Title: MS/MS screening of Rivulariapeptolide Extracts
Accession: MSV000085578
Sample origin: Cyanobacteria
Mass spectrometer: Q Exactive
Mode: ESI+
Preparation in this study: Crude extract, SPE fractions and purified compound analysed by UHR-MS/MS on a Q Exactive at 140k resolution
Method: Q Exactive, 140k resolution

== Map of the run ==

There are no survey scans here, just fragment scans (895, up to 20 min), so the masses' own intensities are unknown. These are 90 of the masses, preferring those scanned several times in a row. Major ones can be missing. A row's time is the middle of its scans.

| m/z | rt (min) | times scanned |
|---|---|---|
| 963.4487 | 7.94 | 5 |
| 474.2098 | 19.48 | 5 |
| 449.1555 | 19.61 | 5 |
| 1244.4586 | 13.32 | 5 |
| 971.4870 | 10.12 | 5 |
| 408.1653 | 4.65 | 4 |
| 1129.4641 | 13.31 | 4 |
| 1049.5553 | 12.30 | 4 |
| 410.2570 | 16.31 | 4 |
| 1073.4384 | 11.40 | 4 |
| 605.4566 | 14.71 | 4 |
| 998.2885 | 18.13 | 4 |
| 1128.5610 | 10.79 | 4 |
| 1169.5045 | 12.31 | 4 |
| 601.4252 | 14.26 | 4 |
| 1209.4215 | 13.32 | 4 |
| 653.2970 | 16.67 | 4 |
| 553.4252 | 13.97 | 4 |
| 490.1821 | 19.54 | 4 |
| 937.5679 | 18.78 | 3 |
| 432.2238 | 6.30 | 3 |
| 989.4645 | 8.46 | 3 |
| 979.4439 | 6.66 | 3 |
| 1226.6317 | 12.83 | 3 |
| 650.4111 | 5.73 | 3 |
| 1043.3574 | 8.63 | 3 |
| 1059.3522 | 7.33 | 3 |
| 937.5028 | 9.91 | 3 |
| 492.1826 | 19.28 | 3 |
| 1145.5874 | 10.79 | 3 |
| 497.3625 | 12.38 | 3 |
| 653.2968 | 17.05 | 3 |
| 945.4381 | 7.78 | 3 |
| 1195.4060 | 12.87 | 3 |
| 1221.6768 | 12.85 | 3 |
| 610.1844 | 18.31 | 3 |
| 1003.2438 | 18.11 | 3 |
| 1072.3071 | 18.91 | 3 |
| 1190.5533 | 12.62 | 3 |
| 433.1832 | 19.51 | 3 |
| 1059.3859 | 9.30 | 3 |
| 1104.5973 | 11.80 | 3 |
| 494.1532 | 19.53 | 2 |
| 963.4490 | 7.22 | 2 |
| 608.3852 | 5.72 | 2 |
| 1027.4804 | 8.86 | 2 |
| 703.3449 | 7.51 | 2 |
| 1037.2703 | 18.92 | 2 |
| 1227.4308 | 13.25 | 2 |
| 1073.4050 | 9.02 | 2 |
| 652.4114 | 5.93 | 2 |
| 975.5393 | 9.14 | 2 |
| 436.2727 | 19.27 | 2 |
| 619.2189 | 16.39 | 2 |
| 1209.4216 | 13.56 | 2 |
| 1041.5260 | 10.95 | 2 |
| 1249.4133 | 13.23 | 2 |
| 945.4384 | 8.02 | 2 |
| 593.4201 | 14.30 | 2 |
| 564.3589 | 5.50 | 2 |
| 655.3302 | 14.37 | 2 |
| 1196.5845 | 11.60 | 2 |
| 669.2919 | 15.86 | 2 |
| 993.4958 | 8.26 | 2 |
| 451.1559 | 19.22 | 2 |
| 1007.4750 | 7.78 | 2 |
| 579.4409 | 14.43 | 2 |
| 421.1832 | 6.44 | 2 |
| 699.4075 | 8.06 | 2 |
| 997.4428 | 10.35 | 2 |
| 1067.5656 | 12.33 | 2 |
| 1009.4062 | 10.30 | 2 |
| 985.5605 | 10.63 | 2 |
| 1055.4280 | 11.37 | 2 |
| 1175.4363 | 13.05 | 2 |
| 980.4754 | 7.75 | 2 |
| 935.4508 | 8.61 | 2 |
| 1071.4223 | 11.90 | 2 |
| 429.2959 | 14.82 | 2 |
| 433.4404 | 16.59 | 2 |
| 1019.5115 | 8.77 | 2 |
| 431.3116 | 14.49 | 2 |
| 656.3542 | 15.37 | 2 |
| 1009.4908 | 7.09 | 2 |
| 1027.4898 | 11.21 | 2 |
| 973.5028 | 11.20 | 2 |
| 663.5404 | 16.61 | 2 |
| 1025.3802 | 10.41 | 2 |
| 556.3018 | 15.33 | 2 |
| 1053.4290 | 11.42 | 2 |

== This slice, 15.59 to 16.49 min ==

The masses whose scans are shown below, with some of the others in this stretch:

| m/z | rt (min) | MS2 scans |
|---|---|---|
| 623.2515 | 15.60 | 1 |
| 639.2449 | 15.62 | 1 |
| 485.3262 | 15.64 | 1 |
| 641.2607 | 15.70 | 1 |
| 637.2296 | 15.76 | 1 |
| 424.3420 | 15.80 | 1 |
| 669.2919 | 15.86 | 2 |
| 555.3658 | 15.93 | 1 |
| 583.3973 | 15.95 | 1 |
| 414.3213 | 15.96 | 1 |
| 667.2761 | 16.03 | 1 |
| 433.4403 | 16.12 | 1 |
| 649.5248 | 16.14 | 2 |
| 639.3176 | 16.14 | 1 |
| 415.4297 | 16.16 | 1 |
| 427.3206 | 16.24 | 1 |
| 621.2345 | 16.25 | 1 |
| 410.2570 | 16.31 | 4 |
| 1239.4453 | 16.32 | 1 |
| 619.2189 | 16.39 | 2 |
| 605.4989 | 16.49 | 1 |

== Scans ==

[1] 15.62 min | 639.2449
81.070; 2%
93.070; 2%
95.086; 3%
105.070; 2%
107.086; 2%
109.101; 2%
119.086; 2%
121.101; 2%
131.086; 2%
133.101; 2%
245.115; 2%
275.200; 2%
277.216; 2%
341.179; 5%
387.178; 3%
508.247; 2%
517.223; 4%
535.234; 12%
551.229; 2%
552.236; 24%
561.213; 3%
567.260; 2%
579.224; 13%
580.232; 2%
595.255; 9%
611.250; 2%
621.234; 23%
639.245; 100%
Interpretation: C35H35N4O8+; most likely C35H34N4O8 as [M+H]+. No structure assigned. (p = 0.82).
Assigned peaks:
- 639.245 = precursor
- 621.234 = C35H33N4O7+ loss of H2O
- 611.250 = C34H35N4O7+ loss of CO
- 595.255 = C34H35N4O6+ loss of CO2
- 579.224 = C33H31N4O6+ loss of C2H4O2
- 567.260 = C33H35N4O5+ loss of C2O3
- 561.213 = C33H29N4O5+ loss of C2H6O3
- 552.236 = C32H32N4O5+•
- 551.229 = C32H31N4O5+ loss of C3H4O3
- 133.101 = C10H13+
- 131.086 = C10H11+
- 121.101 = C9H13+
- 119.086 = C9H11+
- 109.101 = C8H13+
- 107.086 = C8H11+
- 105.070 = C8H9+
- 95.086 = C7H11+
- 93.070 = C7H9+
- 81.070 = C6H9+

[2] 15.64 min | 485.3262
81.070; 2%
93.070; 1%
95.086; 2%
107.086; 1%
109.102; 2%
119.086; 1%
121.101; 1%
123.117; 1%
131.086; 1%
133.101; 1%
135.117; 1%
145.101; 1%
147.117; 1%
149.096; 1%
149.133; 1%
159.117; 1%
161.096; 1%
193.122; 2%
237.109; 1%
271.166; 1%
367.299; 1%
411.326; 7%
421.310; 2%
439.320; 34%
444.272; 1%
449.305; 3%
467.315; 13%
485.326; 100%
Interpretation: Composition C30H45O5+; not identified further. (p = 0.99).
Assigned peaks:
- 485.326 = precursor
- 467.315 = C30H43O4+ loss of H2O
- 449.305 = C30H41O3+ loss of 2 H2O
- 439.320 = C29H43O3+ loss of CH2O2
- 421.310 = C29H41O2+ loss of CH2O2 + H2O
- 411.326 = C28H43O2+ loss of C2H2O3
- 367.299 = C26H39O+
- 193.122 = C12H17O2+
- 109.102 = C8H13+
- 107.086 = C8H11+
- 95.086 = C7H11+
- 81.070 = C6H9+

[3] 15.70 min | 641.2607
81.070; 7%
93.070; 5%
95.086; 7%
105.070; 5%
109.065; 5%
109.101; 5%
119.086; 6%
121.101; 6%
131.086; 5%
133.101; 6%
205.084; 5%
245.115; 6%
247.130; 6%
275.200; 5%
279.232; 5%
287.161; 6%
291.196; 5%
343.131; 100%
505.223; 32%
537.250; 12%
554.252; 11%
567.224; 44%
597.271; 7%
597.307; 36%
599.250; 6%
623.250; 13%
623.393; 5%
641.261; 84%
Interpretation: C35H37N4O8+; most likely C35H36N4O8 as [M+H]+. No structure assigned. (p = 0.79). Class: Tetrapyrroles and derivatives.
Assigned peaks:
- 641.261 = precursor
- 623.250 = C35H35N4O7+ loss of H2O
- 599.250 = C33H35N4O7+ loss of C2H2O
- 597.271 = C34H37N4O6+ loss of CO2
- 567.224 = C32H31N4O6+ loss of C3H6O2
- 554.252 = C32H34N4O5+•
- 343.131 = C21H17N3O2+•
- 291.196 = C18H27O3+
- 275.200 = C18H27O2+
- 133.101 = C10H13+
- 131.086 = C10H11+
- 121.101 = C9H13+
- 119.086 = C9H11+
- 109.101 = C8H13+
- 109.065 = C7H9O+
- 105.070 = C8H9+
- 95.086 = C7H11+
- 93.070 = C7H9+
- 81.070 = C6H9+

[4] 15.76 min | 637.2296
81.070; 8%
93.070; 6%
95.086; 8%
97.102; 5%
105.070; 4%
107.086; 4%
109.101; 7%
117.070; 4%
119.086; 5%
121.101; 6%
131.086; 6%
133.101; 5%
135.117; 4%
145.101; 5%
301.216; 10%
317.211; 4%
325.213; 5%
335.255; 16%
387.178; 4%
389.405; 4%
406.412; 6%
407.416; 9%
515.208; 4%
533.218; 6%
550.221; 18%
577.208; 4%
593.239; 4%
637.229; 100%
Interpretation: Neutral losses: CO2 to 593.239, C2H4O2 to 577.208. Small ions: 145.101 C11H13+, 135.117 C10H15+, 133.101 C10H13+, 131.086 C10H11+, 121.101 C9H13+, 119.086 C9H11+, 117.070 C9H9+, 109.101 C8H13+, 107.086 C8H11+, 105.070 C8H9+, 97.102 C7H13+, 95.086 C7H11+, 93.070 C7H9+.

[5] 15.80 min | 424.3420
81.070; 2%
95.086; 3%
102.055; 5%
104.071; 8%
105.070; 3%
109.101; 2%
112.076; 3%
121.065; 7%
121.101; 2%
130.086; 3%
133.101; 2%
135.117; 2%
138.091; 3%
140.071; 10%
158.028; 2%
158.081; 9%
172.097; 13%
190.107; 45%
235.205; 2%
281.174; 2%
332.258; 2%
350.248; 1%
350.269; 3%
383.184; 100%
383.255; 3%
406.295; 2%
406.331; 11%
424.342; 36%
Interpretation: Best ion formula, uncertain: C25H46NO4+.

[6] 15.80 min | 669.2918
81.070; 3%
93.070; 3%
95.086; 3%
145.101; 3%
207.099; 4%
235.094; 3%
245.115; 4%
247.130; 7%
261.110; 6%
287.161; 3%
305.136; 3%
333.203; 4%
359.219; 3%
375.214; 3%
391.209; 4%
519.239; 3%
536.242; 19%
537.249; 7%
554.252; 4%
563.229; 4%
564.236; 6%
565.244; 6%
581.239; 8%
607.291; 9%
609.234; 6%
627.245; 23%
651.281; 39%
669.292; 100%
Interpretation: C37H41N4O8+; most likely C37H40N4O8 as [M+H]+. No structure assigned. (p = 0.72).
Assigned peaks:
- 669.292 = precursor
- 651.281 = C37H39N4O7+ loss of H2O
- 627.245 = C34H35N4O8+ loss of C3H6
- 609.234 = C34H33N4O7+ loss of C3H8O
- 607.291 = C36H39N4O5+ loss of CH2O3
- 581.239 = C33H33N4O6+ loss of C4H8O2
- 565.244 = C33H33N4O5+
- 564.236 = C33H32N4O5+•
- 563.229 = C33H31N4O5+
- 537.249 = C32H33N4O4+
- 391.209 = C17H31N2O8+
- 359.219 = C17H31N2O6+
- 333.203 = C15H29N2O6+
- 145.101 = C11H13+
- 95.086 = C7H11+
- 93.070 = C7H9+
- 81.070 = C6H9+

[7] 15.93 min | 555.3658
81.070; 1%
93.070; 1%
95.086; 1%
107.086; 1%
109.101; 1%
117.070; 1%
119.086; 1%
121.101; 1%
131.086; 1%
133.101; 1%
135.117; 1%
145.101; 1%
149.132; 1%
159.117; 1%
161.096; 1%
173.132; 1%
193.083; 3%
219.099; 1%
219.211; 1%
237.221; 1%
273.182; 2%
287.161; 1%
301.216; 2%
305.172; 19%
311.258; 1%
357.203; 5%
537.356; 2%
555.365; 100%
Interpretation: Best ion formula, uncertain: C32H52NaO6+. (p = 0.58).
Assigned peaks:
- 555.365 = precursor
- 537.356 = C32H50NaO5+ loss of H2O
- 357.203 = C20H30NaO4+
- 311.258 = C19H35O3+
- 305.172 = C16H26NaO4+
- 301.216 = C20H29O2+
- 287.161 = C16H24NaO3+
- 273.182 = C16H26NaO2+
- 237.221 = C16H29O+
- 219.211 = C16H27+
- 219.099 = C11H16NaO3+
- 193.083 = C9H14NaO3+
- 173.132 = C13H17+
- 161.096 = C11H13O+
- 159.117 = C12H15+
- 149.132 = C11H17+
- 145.101 = C11H13+
- 135.117 = C10H15+
- 133.101 = C10H13+
- 131.086 = C10H11+
- 121.101 = C9H13+
- 119.086 = C9H11+
- 117.070 = C9H9+
- 109.101 = C8H13+
- 107.086 = C8H11+
- 95.086 = C7H11+
- 93.070 = C7H9+
- 81.070 = C6H9+

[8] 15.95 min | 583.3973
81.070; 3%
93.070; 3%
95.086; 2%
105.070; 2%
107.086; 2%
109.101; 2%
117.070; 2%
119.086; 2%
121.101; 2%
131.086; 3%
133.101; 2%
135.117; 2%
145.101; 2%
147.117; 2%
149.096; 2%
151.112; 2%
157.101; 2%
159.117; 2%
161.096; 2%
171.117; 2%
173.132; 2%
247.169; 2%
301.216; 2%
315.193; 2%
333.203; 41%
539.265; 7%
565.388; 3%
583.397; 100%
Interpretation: Ranked ion formulas (unconfirmed): C34H56NaO6+ 0.38. Small ions: 159.117 C12H15+, 149.096 C10H13O+, 145.101 C11H13+, 133.101 C10H13+, 131.086 C10H11+, 121.101 C9H13+, 119.086 C9H11+, 109.101 C8H13+, 107.086 C8H11+, 95.086 C7H11+, 93.070 C7H9+, 81.070 C6H9+.

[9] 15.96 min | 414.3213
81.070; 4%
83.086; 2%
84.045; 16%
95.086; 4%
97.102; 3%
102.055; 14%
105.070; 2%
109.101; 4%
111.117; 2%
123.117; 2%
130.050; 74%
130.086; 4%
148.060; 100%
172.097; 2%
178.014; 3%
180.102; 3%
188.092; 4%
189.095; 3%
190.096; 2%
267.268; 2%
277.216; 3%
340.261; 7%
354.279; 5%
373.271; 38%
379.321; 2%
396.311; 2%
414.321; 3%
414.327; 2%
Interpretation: [M+H]+ of C23H43NO5; probably Glu-C18:0, CCCCCCCCCCCCCCCCCC(=O)NC(CCC(=O)O)C(=O)O or a near isomer. (p = 0.84). Class: Carboxylic acids and derivatives.
Assigned peaks:
- 414.321 = precursor
- 148.060 = C5H10NO4+
- 130.086 = C6H12NO2+
- 130.050 = C5H8NO3+
- 102.055 = C4H8NO2+
- 95.086 = C7H11+
- 84.045 = C4H6NO+

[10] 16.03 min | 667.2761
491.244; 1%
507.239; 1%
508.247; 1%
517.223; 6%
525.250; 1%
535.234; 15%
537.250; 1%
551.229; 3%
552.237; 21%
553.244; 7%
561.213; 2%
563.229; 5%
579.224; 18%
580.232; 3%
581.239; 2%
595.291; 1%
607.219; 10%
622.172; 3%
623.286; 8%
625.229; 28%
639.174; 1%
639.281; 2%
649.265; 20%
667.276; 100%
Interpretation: Ranked ion formulas (unconfirmed): C36H43O12+ 0.51; C37H39N4O8+ 0.22. If right, neutral C36H42O12, [M+H]+. Under C36H43O12+: fragments: 649.265 C36H41O11+, 639.281 C35H43O11+, 625.229 C33H37O12+, 623.286 C35H43O10+, 607.219 C33H35O11+, 581.239 C32H37O10+, 579.224 C32H35O10+, 563.229 C32H35O9+, 561.213 C32H33O9+, 553.244 C31H37O9+, 551.229 C31H35O9+, 535.234 C31H35O8+, 517.223 C31H33O7+. Neutral losses: H2O to 649.265, C3H6 to 625.229, CO2 to 623.286, C5H8O4 to 535.234.

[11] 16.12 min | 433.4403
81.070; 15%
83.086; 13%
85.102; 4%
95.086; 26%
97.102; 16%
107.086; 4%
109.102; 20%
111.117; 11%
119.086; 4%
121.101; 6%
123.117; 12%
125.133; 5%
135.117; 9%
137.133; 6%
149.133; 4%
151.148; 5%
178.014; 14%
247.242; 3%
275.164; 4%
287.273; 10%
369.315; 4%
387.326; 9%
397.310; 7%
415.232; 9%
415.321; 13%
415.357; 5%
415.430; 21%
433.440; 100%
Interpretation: Composition C30H57O+; not identified further. (p = 0.98).
Assigned peaks:
- 433.440 = precursor
- 415.430 = C30H55+ loss of H2O
- 247.242 = C18H31+
- 151.148 = C11H19+
- 149.133 = C11H17+
- 137.133 = C10H17+
- 135.117 = C10H15+
- 125.133 = C9H17+
- 123.117 = C9H15+
- 121.101 = C9H13+
- 119.086 = C9H11+
- 111.117 = C8H15+
- 109.102 = C8H13+
- 107.086 = C8H11+
- 97.102 = C7H13+
- 95.086 = C7H11+
- 85.102 = C6H13+
- 83.086 = C6H11+
- 81.070 = C6H9+

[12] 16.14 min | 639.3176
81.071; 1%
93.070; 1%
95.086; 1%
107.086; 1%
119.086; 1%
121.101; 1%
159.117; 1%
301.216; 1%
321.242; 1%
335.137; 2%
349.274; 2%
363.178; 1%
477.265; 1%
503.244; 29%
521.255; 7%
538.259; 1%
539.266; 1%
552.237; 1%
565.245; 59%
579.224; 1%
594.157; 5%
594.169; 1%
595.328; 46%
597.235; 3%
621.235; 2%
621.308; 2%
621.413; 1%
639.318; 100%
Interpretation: Ranked ion formulas (unconfirmed): C36H47O10+ 0.62; C24H51N2O17+ 0.18; C37H43N4O6+ 0.14. If right, neutral C36H46O10, [M+H]+. Under C36H47O10+: fragment formulas: 595.328 C35H47O8+, 565.245 C32H37O9+, 521.255 C31H37O7+, 503.244 C31H35O6+. Neutral losses: CO2 to 595.328.

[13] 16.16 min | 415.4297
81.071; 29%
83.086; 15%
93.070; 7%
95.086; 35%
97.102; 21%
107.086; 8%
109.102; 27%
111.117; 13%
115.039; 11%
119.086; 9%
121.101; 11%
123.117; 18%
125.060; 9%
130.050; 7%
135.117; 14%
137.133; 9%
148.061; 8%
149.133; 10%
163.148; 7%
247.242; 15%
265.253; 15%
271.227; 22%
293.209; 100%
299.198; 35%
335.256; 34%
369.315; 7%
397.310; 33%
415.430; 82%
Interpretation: Composition C30H55+; not identified further. This ion alone may not settle the call.

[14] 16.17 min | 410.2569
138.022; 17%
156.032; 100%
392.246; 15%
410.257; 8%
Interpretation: C19H40NO6S+; most likely C19H39NO6S as [M+H]+. No structure assigned. (p = 0.81).
Assigned peaks:
- 410.257 = precursor
- 392.246 = C19H38NO5S+ loss of H2O
- 156.032 = C3H10NO4S+
- 138.022 = C3H8NO3S+

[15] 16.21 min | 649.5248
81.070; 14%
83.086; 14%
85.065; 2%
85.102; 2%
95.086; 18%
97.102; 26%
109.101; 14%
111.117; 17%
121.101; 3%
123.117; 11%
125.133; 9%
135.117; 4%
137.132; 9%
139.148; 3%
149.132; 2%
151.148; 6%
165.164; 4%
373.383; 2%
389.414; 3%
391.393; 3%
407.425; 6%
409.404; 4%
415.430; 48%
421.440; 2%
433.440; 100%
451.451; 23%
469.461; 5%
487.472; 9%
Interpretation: Composition C36H73O9+; not identified further.

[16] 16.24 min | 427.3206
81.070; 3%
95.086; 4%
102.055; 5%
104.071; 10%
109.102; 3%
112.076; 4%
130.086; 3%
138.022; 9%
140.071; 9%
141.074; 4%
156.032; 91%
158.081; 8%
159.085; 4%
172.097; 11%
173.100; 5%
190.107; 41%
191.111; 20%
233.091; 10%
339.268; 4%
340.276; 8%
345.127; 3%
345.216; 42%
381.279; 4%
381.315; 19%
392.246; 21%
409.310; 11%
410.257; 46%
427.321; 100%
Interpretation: Neutral losses: H2O to 409.310, CH2O2 to 381.315. Small ions: 172.097 C8H14NO3+, 158.081 C7H12NO3+, 140.071 C7H10NO2+, 104.071 C4H10NO2+, 102.055 C4H8NO2+.

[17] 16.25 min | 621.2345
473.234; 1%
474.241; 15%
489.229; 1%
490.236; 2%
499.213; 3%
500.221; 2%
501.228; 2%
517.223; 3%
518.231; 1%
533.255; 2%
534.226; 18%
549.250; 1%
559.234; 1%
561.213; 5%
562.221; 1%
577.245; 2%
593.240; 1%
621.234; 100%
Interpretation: Ranked ion formulas (unconfirmed): C34H37O11+ 0.21; C22H41N2O18+ 0.12. Neutral losses: CO2 to 577.245, C2H4O2 to 561.213.

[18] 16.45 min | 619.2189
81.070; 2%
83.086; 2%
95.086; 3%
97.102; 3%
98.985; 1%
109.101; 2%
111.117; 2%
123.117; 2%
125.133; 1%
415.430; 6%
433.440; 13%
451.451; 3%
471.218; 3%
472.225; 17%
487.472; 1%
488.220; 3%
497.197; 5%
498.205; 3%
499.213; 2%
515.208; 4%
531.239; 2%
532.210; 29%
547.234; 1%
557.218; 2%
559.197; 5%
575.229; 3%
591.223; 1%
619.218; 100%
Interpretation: Best ion formula, uncertain: C35H31N4O7+. (p = 0.51).
Assigned peaks:
- 619.218 = precursor
- 591.223 = C34H31N4O6+ loss of CO
- 575.229 = C34H31N4O5+ loss of CO2
- 559.197 = C33H27N4O5+ loss of C2H4O2
- 557.218 = C34H29N4O4+ loss of CH2O3
- 547.234 = C33H31N4O4+ loss of C2O3
- 532.210 = C32H28N4O4+•
- 531.239 = C33H31N4O3+ loss of C2O4
- 488.220 = C31H28N4O2+•
- 472.225 = C31H28N4O+•
- 125.133 = C9H17+
- 123.117 = C9H15+
- 111.117 = C8H15+
- 109.101 = C8H13+
- 97.102 = C7H13+
- 95.086 = C7H11+
- 83.086 = C6H11+
- 81.070 = C6H9+

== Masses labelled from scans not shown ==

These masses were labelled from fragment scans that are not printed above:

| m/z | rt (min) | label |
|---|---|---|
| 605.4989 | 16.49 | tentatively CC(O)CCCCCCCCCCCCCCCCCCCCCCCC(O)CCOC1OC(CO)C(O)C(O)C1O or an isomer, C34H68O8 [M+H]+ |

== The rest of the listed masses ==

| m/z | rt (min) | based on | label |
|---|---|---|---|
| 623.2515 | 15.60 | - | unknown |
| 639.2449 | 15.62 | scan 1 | probably C35H34N4O8 [M+H]+ |
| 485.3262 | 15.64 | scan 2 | C30H45O5+ |
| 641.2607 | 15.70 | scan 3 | probably C35H36N4O8 [M+H]+ |
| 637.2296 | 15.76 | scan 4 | unknown |
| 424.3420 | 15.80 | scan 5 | tentatively C25H46NO4+ |
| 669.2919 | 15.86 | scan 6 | probably C37H40N4O8 [M+H]+ |
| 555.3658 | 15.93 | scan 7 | tentatively C32H52NaO6+ |
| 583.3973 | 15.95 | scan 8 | unknown |
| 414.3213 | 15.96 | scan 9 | likely Glu-C18:0 or an isomer, C23H43NO5 [M+H]+ |
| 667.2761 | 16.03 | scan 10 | unknown |
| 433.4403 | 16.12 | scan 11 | C30H57O+ |
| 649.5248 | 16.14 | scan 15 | probably C36H73O9+ |
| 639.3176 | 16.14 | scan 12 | unknown |
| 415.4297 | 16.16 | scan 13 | probably C30H55+ |
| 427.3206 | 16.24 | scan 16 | unknown |
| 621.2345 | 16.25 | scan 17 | unknown |
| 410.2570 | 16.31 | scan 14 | probably C19H39NO6S [M+H]+ |
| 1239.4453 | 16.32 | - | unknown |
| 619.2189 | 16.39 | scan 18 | tentatively C35H31N4O7+ |